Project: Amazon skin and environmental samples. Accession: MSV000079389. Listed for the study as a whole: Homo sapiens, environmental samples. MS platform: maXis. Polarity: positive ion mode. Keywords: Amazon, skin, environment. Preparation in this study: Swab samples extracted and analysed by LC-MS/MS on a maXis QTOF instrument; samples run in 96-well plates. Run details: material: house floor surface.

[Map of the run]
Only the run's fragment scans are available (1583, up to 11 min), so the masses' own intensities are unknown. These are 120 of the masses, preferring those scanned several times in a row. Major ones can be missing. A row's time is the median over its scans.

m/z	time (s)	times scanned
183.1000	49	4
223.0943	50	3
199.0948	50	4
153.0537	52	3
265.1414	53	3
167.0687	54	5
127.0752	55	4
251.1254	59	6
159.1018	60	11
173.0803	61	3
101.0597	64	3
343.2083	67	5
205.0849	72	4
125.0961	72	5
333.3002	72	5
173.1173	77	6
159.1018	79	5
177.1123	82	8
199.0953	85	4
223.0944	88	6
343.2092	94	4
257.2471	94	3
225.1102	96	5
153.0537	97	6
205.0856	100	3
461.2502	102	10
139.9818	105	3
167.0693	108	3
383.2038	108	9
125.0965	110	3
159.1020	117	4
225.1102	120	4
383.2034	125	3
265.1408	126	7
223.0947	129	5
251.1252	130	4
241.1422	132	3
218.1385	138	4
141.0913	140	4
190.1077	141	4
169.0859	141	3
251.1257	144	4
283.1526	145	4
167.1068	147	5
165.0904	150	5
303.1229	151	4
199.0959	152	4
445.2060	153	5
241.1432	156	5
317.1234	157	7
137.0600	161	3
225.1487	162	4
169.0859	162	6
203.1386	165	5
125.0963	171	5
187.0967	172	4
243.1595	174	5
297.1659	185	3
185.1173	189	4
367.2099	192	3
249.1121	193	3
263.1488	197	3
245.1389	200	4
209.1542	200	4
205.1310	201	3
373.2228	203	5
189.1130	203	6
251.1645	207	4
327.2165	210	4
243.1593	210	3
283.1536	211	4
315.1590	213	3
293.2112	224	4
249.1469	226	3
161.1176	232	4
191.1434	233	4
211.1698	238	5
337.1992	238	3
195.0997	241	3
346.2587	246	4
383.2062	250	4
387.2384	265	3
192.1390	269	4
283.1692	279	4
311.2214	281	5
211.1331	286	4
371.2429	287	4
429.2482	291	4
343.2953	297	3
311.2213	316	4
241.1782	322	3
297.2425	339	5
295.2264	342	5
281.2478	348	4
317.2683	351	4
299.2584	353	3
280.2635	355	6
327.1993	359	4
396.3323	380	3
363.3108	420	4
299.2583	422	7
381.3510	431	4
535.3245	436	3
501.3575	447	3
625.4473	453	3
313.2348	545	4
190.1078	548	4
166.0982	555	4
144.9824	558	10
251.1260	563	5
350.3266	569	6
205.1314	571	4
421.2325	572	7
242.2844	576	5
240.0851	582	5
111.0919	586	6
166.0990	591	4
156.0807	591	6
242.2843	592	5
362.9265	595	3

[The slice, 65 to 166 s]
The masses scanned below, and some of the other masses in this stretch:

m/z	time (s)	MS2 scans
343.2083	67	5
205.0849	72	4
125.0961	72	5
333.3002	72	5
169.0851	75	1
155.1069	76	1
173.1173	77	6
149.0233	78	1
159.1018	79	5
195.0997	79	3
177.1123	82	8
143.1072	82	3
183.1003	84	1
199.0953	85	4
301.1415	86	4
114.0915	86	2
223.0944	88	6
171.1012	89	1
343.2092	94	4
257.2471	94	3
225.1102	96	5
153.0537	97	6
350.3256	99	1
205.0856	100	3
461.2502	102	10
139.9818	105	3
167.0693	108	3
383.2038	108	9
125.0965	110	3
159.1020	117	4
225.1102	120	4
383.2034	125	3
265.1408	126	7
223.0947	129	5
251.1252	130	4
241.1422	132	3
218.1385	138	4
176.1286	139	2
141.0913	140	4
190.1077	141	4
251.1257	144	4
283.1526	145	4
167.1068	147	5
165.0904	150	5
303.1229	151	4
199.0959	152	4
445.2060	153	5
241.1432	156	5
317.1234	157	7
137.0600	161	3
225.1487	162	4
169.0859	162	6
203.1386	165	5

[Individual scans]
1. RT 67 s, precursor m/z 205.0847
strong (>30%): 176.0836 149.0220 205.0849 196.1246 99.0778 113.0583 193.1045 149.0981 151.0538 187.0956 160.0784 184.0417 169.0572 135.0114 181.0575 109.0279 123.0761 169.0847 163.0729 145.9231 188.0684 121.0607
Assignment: Best ion formula, uncertain: C12H13O3+. The call may need more than this one scan. Some main peaks are unassigned, so the spectrum may be mixed.

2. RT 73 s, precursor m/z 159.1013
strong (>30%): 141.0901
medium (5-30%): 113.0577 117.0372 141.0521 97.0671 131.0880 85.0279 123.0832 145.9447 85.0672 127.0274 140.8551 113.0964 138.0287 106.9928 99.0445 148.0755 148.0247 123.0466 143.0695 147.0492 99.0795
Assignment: Ion formula C8H15O3+; adduct and structure open. Some main peaks are unassigned, so the spectrum may be mixed.

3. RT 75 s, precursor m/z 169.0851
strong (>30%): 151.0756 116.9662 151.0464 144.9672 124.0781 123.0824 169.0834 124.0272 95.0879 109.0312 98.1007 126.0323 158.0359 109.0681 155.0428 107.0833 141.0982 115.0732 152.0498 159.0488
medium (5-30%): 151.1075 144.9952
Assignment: Ion formula C9H13O3+; adduct and structure open. A better scan would help confirm this. Some main peaks are unassigned, so the spectrum may be mixed.

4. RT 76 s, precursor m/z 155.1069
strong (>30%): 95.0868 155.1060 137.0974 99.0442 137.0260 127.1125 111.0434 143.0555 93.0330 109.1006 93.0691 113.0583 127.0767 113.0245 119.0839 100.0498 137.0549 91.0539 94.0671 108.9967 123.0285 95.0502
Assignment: Ion formula C9H15O2+; adduct and structure open. A better scan would help confirm this.

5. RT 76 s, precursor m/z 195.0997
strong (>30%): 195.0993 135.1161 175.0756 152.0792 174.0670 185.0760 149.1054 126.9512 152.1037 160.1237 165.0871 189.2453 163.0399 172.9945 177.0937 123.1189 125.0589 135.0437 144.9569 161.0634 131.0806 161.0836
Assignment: Best ion formula, uncertain: C9H16NaO3+. Another ion of the same compound would help confirm this. Some main peaks are unassigned, so the spectrum may be mixed.

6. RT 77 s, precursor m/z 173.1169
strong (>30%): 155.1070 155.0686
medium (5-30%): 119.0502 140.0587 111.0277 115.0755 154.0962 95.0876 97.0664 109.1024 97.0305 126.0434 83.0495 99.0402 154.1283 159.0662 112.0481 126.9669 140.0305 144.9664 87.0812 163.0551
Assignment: Best ion formula, uncertain: C9H17O3+. Some main peaks are unassigned, so the spectrum may be mixed.

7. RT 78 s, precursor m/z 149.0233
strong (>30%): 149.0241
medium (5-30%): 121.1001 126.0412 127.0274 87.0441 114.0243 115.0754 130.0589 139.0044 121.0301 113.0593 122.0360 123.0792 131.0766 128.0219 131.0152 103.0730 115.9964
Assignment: Best ion formula, uncertain: C8H5O3+. Some main peaks are unassigned, so the spectrum may be mixed.

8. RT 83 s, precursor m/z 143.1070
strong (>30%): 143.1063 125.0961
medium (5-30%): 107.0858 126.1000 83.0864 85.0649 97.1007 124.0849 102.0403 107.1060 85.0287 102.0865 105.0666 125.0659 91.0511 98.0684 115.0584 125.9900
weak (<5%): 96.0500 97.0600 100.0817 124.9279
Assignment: Ion C8H15O2+, likely [M+H]+ of C8H14O2; structure open. Class: Lactones.
Candidates for C8H14O2 [M+H]+, with the chance of each:
- CCCC1CCCC(=O)O1, p=0.09
- 4,6-dimethyloxepan-2-one, CC1COC(=O)CC(C)C1, p=0.05
- gamma-Octanolactone, CCCCC1CCC(=O)O1, p=0.03
- not listed, p=0.83
Annotated peaks:
- 83.0864: C6H11+ (C2H4O2 lost)
- 85.0287: C4H5O2+ (C4H10 lost)
- 85.0649: C5H9O+ (C3H6O lost)
- 97.1007: C7H13+ (CH2O2 lost)
- 107.0858: C8H11+ (2 H2O lost)
- 125.0961: C8H13O+ (H2O lost)
- 143.1063: C8H15O2+ precursor

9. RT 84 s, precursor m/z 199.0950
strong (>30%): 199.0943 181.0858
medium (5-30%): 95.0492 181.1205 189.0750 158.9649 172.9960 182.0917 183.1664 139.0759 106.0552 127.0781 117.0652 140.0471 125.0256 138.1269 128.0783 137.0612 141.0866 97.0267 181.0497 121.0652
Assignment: Ion formula C8H16NaO4+; adduct and structure open. Another ion of the same compound would help confirm this.

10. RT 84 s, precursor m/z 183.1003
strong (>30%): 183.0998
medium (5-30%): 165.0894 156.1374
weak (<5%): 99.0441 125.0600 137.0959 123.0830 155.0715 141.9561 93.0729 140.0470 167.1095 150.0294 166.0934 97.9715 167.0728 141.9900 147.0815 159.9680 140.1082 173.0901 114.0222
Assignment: Best ion formula, uncertain: C6H11N6O+. A better scan would help confirm this.

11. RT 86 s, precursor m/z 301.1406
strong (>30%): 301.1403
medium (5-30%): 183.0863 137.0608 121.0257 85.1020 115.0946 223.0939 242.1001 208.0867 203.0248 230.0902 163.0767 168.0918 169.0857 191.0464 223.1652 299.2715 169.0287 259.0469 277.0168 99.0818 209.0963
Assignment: Best ion formula, uncertain: C16H22NaO4+. A better scan would help confirm this.

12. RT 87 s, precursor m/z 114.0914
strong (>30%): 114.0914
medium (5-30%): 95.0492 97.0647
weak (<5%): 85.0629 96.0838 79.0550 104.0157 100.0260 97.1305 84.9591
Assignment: Ion formula C6H12NO+; adduct and structure open. A better scan would help confirm this.

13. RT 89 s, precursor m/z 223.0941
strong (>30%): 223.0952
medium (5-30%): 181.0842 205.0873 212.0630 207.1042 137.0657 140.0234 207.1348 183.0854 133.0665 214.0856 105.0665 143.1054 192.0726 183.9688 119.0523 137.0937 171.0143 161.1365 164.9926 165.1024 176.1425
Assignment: Best ion formula, uncertain: C10H16NaO4+.

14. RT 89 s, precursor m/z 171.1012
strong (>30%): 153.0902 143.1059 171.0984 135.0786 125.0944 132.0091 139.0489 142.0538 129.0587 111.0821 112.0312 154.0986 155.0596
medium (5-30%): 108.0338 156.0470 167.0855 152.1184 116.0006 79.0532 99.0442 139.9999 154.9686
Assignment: Losses from the precursor: H2O to 153.0902, CO to 143.1059, CH2O2 to 125.0944. No confident formula. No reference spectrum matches.

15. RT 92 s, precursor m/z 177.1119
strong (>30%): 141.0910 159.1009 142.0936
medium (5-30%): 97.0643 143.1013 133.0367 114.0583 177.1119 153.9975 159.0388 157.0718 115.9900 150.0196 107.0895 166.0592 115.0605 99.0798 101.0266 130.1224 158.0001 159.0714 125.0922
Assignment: Ion formula C8H17O4+; adduct and structure open. Some main peaks are unassigned, so the spectrum may be mixed.

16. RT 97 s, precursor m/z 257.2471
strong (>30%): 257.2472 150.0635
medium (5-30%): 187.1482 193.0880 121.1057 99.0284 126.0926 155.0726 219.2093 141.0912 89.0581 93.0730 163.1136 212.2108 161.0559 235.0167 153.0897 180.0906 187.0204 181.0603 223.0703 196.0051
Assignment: Best ion formula, uncertain: C16H33O2+. A better scan would help confirm this. Some main peaks are unassigned, so the spectrum may be mixed.

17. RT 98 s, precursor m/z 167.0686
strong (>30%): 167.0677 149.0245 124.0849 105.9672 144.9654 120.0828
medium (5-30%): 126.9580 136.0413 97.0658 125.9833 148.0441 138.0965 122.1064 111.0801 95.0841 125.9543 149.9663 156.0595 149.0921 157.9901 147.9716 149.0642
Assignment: Small ions: 97.0658 C6H9O+. No confident formula. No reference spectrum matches.

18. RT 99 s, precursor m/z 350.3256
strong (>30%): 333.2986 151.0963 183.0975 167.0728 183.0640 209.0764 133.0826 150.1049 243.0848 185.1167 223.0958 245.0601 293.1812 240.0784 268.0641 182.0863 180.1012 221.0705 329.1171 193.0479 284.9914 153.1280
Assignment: Losses from the precursor: NH3 to 333.2986. No confident formula. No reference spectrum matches.

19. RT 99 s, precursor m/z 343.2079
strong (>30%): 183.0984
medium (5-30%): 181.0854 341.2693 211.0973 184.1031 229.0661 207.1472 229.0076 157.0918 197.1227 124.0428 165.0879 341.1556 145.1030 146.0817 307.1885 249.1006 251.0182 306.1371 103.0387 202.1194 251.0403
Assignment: Small ions: 103.0387 C4H7O3+. No confident formula. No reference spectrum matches.

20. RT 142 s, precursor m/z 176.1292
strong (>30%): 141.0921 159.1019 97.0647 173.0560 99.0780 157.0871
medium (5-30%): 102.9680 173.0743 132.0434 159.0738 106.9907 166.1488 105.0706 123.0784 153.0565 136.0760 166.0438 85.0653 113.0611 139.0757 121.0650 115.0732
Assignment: Best ion formula, uncertain: C8H18NO3+. Some main peaks are unassigned, so the spectrum may be mixed.

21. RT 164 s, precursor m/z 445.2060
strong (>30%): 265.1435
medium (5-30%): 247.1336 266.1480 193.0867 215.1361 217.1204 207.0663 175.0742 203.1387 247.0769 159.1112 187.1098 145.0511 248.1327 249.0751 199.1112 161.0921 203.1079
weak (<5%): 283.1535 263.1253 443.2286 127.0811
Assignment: Ion C21H33O10+, likely [M+H]+ of C21H32O10; structure open.
Candidates for C21H32O10 [M+H]+, with the chance of each:
- dihydrophaseic acid 4-O-glucoside, CC(C=CC1(O)C2(C)COC1(C)CC(OC1OC(CO)C(O)C(O)C1O)C2)=CC(=O)O, p=0.21
- not listed, p=0.79
Annotated peaks:
- 175.0742: C11H11O2+
- 193.0867: C11H13O3+
- 199.1112: C14H15O+
- 203.1079: C13H15O2+
- 207.0663: C11H11O4+
- 247.1336: C15H19O3+
- 265.1435: C15H21O4+
- 283.1535: C15H23O5+

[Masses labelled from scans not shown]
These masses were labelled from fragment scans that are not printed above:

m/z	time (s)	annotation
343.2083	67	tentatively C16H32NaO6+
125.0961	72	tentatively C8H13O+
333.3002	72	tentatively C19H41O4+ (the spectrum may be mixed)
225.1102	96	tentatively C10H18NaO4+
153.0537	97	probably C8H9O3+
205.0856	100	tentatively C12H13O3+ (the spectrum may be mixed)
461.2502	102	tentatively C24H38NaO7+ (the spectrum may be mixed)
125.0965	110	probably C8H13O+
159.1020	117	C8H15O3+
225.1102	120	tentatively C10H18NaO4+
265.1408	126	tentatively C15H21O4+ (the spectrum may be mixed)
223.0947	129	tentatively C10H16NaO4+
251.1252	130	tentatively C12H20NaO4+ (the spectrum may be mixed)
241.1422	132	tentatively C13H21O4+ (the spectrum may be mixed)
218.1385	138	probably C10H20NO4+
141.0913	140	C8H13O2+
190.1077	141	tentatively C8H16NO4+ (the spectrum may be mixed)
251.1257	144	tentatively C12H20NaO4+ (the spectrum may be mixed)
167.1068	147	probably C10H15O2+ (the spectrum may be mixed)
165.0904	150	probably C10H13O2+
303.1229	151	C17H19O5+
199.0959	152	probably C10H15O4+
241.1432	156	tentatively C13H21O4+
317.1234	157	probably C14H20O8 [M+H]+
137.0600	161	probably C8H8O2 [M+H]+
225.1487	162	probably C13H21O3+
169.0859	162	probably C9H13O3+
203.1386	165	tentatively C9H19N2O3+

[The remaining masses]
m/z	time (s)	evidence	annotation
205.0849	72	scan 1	tentatively C12H13O3+ (the spectrum may be mixed)
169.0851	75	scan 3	probably C9H13O3+ (the spectrum may be mixed)
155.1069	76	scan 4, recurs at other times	probably C9H15O2+ (perhaps background, or a peak's tail)
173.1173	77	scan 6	tentatively C9H17O3+ (the spectrum may be mixed)
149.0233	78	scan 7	tentatively C8H5O3+ (the spectrum may be mixed)
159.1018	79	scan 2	probably C8H15O3+ (the spectrum may be mixed)
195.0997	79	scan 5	tentatively C9H16NaO3+ (the spectrum may be mixed)
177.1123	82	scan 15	probably C8H17O4+ (the spectrum may be mixed)
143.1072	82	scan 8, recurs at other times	probably C8H14O2 [M+H]+ (perhaps background, or a peak's tail)
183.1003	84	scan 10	tentatively C6H11N6O+
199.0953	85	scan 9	probably C8H16NaO4+
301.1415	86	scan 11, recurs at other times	tentatively C16H22NaO4+ (perhaps background, or a peak's tail)
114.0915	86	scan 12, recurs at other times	probably C6H12NO+ (perhaps background, or a peak's tail)
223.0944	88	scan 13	tentatively C10H16NaO4+
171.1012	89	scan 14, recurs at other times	unknown (perhaps background, or a peak's tail)
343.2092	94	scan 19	unknown
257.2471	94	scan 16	tentatively C16H33O2+ (the spectrum may be mixed)
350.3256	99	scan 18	unknown
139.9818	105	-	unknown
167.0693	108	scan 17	unknown
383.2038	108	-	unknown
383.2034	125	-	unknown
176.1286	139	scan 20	tentatively C8H18NO3+ (the spectrum may be mixed)
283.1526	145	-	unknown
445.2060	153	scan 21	probably C21H32O10 [M+H]+